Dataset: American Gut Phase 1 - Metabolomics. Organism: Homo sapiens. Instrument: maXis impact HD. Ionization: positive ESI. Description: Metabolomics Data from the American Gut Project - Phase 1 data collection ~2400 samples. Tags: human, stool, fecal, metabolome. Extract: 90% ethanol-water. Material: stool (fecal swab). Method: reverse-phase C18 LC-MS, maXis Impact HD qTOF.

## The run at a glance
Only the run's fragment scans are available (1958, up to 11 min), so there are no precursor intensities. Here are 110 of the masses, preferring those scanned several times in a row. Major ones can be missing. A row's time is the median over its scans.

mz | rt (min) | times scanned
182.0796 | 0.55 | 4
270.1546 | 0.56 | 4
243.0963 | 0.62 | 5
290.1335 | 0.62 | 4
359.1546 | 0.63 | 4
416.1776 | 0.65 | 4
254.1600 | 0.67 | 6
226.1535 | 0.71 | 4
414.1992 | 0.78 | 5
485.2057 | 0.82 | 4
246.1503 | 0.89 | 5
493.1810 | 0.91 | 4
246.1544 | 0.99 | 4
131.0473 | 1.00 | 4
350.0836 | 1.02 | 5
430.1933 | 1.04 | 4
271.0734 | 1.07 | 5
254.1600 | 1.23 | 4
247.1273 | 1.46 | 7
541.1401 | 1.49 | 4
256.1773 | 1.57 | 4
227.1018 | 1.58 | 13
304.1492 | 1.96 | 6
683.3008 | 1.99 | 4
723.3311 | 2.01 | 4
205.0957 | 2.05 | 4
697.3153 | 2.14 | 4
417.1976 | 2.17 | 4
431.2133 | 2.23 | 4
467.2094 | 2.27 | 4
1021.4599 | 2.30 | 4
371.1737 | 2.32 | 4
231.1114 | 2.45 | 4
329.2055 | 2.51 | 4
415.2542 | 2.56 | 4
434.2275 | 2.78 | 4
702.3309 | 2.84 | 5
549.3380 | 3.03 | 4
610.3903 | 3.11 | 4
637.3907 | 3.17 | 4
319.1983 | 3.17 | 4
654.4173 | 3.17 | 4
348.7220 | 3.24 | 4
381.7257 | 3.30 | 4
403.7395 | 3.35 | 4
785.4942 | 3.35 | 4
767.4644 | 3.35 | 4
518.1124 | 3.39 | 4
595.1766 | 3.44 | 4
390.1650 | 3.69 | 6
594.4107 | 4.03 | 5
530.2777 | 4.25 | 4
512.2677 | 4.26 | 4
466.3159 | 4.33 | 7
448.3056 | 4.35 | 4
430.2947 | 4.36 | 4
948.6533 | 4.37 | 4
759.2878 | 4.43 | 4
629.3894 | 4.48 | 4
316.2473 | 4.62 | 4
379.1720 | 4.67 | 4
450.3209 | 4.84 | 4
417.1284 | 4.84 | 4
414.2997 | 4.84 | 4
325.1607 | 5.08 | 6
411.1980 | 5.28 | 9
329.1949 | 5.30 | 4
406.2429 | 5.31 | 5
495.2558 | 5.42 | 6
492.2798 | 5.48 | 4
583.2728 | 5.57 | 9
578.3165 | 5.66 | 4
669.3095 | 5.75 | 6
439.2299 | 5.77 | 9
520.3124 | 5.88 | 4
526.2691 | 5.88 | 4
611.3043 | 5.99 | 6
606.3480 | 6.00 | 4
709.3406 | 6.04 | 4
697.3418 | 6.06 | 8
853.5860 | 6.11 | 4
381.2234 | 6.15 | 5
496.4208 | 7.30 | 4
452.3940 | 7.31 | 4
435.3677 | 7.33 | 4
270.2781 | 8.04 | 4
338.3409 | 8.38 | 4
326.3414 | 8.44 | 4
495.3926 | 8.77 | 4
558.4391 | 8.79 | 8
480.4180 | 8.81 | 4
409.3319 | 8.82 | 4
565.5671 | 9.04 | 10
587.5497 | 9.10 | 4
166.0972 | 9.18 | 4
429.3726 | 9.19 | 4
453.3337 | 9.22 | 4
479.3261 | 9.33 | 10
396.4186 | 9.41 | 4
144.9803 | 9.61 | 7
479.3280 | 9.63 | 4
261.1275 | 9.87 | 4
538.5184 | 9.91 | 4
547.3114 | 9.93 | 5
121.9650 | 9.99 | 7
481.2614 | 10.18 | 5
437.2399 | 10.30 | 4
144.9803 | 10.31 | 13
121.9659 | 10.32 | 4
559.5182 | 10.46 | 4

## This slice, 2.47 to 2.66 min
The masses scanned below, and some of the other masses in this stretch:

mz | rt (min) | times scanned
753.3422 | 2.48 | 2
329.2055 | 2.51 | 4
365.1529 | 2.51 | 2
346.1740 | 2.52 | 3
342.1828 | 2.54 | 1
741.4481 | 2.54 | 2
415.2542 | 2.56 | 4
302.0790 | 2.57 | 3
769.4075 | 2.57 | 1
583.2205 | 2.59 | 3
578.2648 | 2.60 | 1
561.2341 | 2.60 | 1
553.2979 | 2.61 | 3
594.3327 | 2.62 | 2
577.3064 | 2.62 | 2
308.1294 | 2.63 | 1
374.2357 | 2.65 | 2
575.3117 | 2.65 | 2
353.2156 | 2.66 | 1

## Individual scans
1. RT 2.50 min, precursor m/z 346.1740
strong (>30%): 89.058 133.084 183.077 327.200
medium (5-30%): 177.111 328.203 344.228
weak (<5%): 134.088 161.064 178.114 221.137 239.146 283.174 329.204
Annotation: Ion C18H24N3O4+, likely [M+H]+ of C18H23N3O4; structure open. Estimated probability 0.79. Class: Carboxylic acids and derivatives. This scan alone may not settle the call.
Peak formulas, by exact mass:
183.077 = C8H11N2O3+ loss of C10H13NO

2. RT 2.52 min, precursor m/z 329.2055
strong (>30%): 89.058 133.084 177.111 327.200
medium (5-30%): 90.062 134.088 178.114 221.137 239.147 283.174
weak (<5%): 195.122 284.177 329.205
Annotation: [M+H]+ of C14H30O8; best candidate, uncertain: heptaethylene glycol, OCCOCCOCCOCCOCCOCCOCCO. The selected precursor is its M+2 isotope peak. Estimated probability 0.52.

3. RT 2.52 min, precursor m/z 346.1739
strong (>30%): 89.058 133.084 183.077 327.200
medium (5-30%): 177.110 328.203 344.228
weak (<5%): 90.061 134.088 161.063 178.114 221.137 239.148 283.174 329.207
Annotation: Ion C18H24N3O4+, likely [M+H]+ of C18H23N3O4; structure open. Estimated probability 0.75. Class: Carboxylic acids and derivatives. This scan alone may not settle the call.
Peak formulas, by exact mass:
183.077 = C8H11N2O3+ loss of C10H13NO

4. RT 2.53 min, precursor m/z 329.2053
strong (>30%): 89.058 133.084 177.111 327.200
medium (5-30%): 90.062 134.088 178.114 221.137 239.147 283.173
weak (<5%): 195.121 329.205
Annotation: [M+H]+ of C14H30O8; best candidate, uncertain: heptaethylene glycol, OCCOCCOCCOCCOCCOCCOCCO. The selected precursor is its M+2 isotope peak. Estimated probability 0.60.

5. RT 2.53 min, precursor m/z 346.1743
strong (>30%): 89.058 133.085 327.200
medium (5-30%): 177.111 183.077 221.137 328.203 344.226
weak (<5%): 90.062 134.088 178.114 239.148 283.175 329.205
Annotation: Ion formula C18H24N3O4+; adduct and structure open. This scan alone may not settle the call. Some main peaks are unassigned, so the spectrum may be mixed.

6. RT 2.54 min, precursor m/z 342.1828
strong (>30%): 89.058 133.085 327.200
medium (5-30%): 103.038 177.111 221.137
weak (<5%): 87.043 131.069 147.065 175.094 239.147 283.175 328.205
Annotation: Probably not a sample metabolite as such: magnesium adduct ion, MgC18H28N3S+. Estimated probability 0.64.

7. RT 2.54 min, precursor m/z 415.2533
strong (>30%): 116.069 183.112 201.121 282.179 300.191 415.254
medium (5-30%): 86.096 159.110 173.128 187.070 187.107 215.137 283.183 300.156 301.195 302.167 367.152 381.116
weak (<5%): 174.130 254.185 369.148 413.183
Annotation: Ion C19H35N4O6+, likely [M+H]+ of C19H34N4O6; structure open. Estimated probability 0.97. Class: Polypeptides.
Possible structures for C19H34N4O6 [M+H]+ (probability):
CC(C)CC(N)C(=O)NC(CO)C(=O)NC(C(=O)N1CCCC1C(=O)O)C(C)C (in silico) (0.12)
CCC(C)C(N)C(=O)NC(CO)C(=O)NC(C(=O)N1CCCC1C(=O)O)C(C)C (in silico) (0.07)
something else (0.81)
Peak formulas, by exact mass:
86.096 = C5H12N+
116.069 = C5H10NO2+
159.110 = C7H15N2O2+
173.128 = C8H17N2O2+
183.112 = C9H15N2O2+
187.070 = C7H11N2O4+
187.107 = C8H15N2O3+
201.121 = C9H17N2O3+
215.137 = C10H19N2O3+
282.179 = C14H24N3O3+ loss of C5H11NO3
300.191 = C14H26N3O4+ loss of C5H9NO2
302.167 = C13H24N3O5+ loss of C6H11NO
415.254 = precursor

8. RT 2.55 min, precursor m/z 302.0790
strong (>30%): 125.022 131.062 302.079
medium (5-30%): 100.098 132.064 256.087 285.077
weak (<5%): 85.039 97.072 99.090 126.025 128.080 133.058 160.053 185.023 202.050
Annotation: Likely CNC(=C[N+](=O)[O-])NCCSCc1ccc(C(=O)O)o1 (C11H15N3O5S, [M+H]+). Estimated probability 0.76. Class: Furans.
Possible structures for C11H15N3O5S [M+H]+ (probability):
CNC(=C[N+](=O)[O-])NCCSCc1ccc(C(=O)O)o1 (0.76)
something else (0.24)
Peak formulas, by exact mass:
125.022 = C6H5O3+ (*Cc1ccc(C(=O)O)o1)
128.080 = C5H10N3O+ loss of C6H6O4S
131.062 = C5H11N2S+ loss of C6H5NO5
185.023 = C3H9N2O5S+ loss of C8H7N
302.079 = precursor

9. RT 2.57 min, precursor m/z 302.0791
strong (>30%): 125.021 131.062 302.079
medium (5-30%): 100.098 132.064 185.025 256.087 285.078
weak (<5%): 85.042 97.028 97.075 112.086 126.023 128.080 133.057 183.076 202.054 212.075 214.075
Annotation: Likely CNC(=C[N+](=O)[O-])NCCSCc1ccc(C(=O)O)o1 (C11H15N3O5S, [M+H]+). Estimated probability 0.75. Class: Furans.
Possible structures for C11H15N3O5S [M+H]+ (probability):
CNC(=C[N+](=O)[O-])NCCSCc1ccc(C(=O)O)o1 (0.75)
something else (0.25)
Peak formulas, by exact mass:
125.021 = C6H5O3+ (*Cc1ccc(C(=O)O)o1)
131.062 = C5H11N2S+ loss of C6H5NO5
185.025 = C8H9O3S+ (*CCSCc1ccc(C(=O)O)o1)
302.079 = precursor

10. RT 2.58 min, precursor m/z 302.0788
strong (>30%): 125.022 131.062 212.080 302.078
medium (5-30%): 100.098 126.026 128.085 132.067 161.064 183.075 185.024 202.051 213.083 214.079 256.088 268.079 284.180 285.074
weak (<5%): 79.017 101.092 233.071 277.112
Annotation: Likely CNC(=C[N+](=O)[O-])NCCSCc1ccc(C(=O)O)o1 (C11H15N3O5S, [M+H]+). Estimated probability 0.71. Class: Furans.
Possible structures for C11H15N3O5S [M+H]+ (probability):
CNC(=C[N+](=O)[O-])NCCSCc1ccc(C(=O)O)o1 (0.71)
something else (0.29)
Peak formulas, by exact mass:
79.017 = C5H3O+
125.022 = C6H5O3+ (*Cc1ccc(C(=O)O)o1)
131.062 = C5H11N2S+ loss of C6H5NO5
183.075 = C8H11N2O3+ loss of C3H5NO2S
214.079 = C8H12N3O4+ loss of C3H4OS
256.088 = C10H14N3O5+ loss of CH2S
302.078 = precursor

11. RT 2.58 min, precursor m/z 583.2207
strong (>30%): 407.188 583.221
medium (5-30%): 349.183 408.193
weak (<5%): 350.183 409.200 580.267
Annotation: Ion C22H40NaO16+, likely [M+Na]+ of C22H40O16; structure open. Another ion of the same compound would help confirm this. Estimated probability 0.89.

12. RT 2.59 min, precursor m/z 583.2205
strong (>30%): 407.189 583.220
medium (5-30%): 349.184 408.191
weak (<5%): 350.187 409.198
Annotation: Ion C22H40NaO16+, likely [M+Na]+ of C22H40O16; structure open. Another ion of the same compound would help confirm this. Estimated probability 0.88.

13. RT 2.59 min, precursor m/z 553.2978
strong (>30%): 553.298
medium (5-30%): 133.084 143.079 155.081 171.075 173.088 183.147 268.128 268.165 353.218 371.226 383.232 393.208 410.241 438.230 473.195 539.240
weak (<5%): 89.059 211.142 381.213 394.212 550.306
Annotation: Ion C25H41N6O8+, likely [M+H]+ of C25H40N6O8; structure open. Estimated probability 0.85.
Peak formulas, by exact mass:
89.059 = C4H9O2+
133.084 = C6H13O3+
155.081 = C7H11N2O2+
171.075 = C7H11N2O3+
183.147 = C10H19N2O+
211.142 = C11H19N2O2+
438.230 = C20H32N5O6+ loss of C5H9NO2
553.298 = precursor

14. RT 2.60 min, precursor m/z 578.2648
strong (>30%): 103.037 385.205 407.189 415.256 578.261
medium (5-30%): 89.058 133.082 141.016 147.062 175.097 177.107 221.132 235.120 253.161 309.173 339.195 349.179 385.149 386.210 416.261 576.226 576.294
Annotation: Appears at about the same time as scan 11, and the two masses fit one molecule, C22H40O16, as [M+Na]+ there and [M+NH4]+ here. The ion is then C22H44NO16+.
Peak formulas, by exact mass:
89.058 = C4H9O2+
103.037 = C4H7O3+
141.016 = C6H5O4+
175.097 = C8H15O4+
221.132 = C17H17+
253.161 = C11H25O6+
339.195 = C15H31O8+
385.205 = C16H33O10+ loss of C6H11NO6
578.261 = precursor

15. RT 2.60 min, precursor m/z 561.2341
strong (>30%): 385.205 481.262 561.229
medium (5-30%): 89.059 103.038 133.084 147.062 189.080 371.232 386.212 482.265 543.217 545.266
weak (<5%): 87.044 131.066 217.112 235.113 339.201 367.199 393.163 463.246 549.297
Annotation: Elutes with scan 11, and the two masses fit one molecule, C22H40O16, as [M+Na]+ there and [M+H]+ here. The ion is then C22H41O16+.
Peak formulas, by exact mass:
87.044 = C4H7O2+
89.059 = C4H9O2+
103.038 = C4H7O3+
133.084 = C6H13O3+
147.062 = C6H11O4+
235.113 = C10H19O6+
339.201 = C15H31O8+
385.205 = C16H33O10+ loss of C6H8O6
561.229 = precursor

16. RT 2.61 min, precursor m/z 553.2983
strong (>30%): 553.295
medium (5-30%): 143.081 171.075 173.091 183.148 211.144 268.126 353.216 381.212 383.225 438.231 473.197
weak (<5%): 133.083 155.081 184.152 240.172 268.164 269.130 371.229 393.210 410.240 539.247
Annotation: Ion C25H41N6O8+, likely [M+H]+ of C25H40N6O8; structure open. Estimated probability 0.88.
Peak formulas, by exact mass:
143.081 = C6H11N2O2+
155.081 = C7H11N2O2+
171.075 = C7H11N2O3+
173.091 = C7H13N2O3+
183.148 = C10H19N2O+
211.144 = C11H19N2O2+
240.172 = C17H22N+
268.164 = C13H22N3O3+
438.231 = C20H32N5O6+ loss of C5H9NO2

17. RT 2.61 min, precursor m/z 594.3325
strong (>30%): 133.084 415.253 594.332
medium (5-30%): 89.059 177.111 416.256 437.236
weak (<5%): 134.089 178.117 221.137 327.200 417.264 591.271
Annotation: Ion C24H52NO15+, likely [M+NH4]+ of C24H48O15; structure open. Estimated probability 0.98. Class: Organooxygen compounds.
Possible structures for C24H48O15 [M+NH4]+ (probability):
OCCOCCOCCOCCOCCOCCOCCOCCOCCOC1OC(CO)C(O)C(O)C1O (in silico) (0.21)
something else (0.79)
Peak formulas, by exact mass:
89.059 = C4H9O2+
133.084 = C6H13O3+
177.111 = C8H17O4+
415.253 = C18H39O10+ loss of C6H13NO5
594.332 = precursor

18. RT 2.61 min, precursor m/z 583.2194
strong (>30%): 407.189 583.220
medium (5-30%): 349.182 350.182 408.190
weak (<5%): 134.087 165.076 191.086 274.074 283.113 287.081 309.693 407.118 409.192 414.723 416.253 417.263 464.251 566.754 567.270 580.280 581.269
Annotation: Ion C22H40NaO16+, likely [M+Na]+ of C22H40O16; structure open. Another ion of the same compound would help confirm this. Estimated probability 0.89.

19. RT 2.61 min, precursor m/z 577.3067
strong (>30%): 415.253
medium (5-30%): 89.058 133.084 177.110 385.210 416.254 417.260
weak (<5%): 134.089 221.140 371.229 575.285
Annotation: Appears at about the same time as scan 17, and together they fit one molecule, C24H48O15, as [M+NH4]+ there and [M+H]+ here. The ion is then C24H49O15+.
Possible structures for C24H48O15 [M+H]+ (probability):
OCCOCCOCCOCCOCCOCCOCCOCCOCCOC1OC(CO)C(O)C(O)C1O (in silico) (0.19)
something else (0.81)
Peak formulas, by exact mass:
89.058 = C4H9O2+
133.084 = C6H13O3+
177.110 = C8H17O4+
415.253 = C18H39O10+ loss of C6H10O5

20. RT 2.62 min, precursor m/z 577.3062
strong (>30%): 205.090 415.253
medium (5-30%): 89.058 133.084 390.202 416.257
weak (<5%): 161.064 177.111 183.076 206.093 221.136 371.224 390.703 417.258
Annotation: Elutes with scan 17, and the two masses fit one molecule, C24H48O15, as [M+NH4]+ there and [M+H]+ here. So this ion is probably C24H49O15+.

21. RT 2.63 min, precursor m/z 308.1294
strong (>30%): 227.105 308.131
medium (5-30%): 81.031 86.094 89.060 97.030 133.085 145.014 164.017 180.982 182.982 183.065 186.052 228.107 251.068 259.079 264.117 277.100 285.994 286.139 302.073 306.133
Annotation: Low-mass fragments fit 89.060 C4H9O2+, 86.094 C5H12N+. Possible markers: 89.060 (polyethylene glycol unit), 86.094 (leucine or isoleucine immonium).

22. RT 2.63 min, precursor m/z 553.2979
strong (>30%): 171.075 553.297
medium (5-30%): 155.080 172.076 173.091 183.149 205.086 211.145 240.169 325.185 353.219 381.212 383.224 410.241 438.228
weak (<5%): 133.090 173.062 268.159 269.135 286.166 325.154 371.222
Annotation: Ion C25H41N6O8+, likely [M+H]+ of C25H40N6O8; structure open. This scan alone may not settle the call. Estimated probability 0.86.
Peak formulas, by exact mass:
155.080 = C7H11N2O2+
171.075 = C7H11N2O3+
172.076 = C11H10NO+
173.091 = C7H13N2O3+
183.149 = C10H19N2O+
205.086 = C12H13O3+
240.169 = C12H22N3O2+
268.159 = C8H22N5O5+
438.228 = C20H32N5O6+ loss of C5H9NO2
553.297 = precursor

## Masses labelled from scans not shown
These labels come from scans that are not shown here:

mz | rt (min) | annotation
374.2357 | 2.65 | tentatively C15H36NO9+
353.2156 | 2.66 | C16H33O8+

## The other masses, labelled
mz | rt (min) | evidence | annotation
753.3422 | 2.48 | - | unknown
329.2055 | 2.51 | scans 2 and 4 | perhaps an isotope peak of C14H31O8+
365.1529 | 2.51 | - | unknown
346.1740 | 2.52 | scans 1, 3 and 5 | probably C18H23N3O4 [M+H]+
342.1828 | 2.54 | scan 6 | probably a magnesium adduct ion
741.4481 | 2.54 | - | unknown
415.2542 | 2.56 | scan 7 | probably C19H34N4O6 [M+H]+
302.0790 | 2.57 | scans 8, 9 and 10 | likely CNC(=C[N+](=O)[O-])NCCSCc1ccc(C(=O)O)o1, C11H15N3O5S [M+H]+
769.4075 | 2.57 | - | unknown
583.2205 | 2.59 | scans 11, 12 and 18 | probably C22H40O16 [M+Na]+
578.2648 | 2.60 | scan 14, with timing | probably [M+NH4]+ of the molecule that gives 583.2205 (C22H40O16)
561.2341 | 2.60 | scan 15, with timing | probably [M+H]+ of the molecule that gives 583.2205 (C22H40O16)
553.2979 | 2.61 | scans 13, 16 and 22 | probably C25H40N6O8 [M+H]+
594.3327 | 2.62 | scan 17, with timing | probably [M+NH4]+ of the molecule that gives 577.3064 (C24H48O15)
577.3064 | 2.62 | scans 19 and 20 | probably C24H48O15 [M+H]+
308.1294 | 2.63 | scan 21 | unknown
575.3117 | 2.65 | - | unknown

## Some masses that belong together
- At 2.59 min, 3 masses probably come from one molecule, C22H40O16: 583.2205 [M+Na]+, 561.2341 [M+H]+ and 578.2648 [M+NH4]+.
- At 2.62 min, 2 masses probably come from one molecule, C24H48O15: 577.3064 [M+H]+ and 594.3327 [M+NH4]+.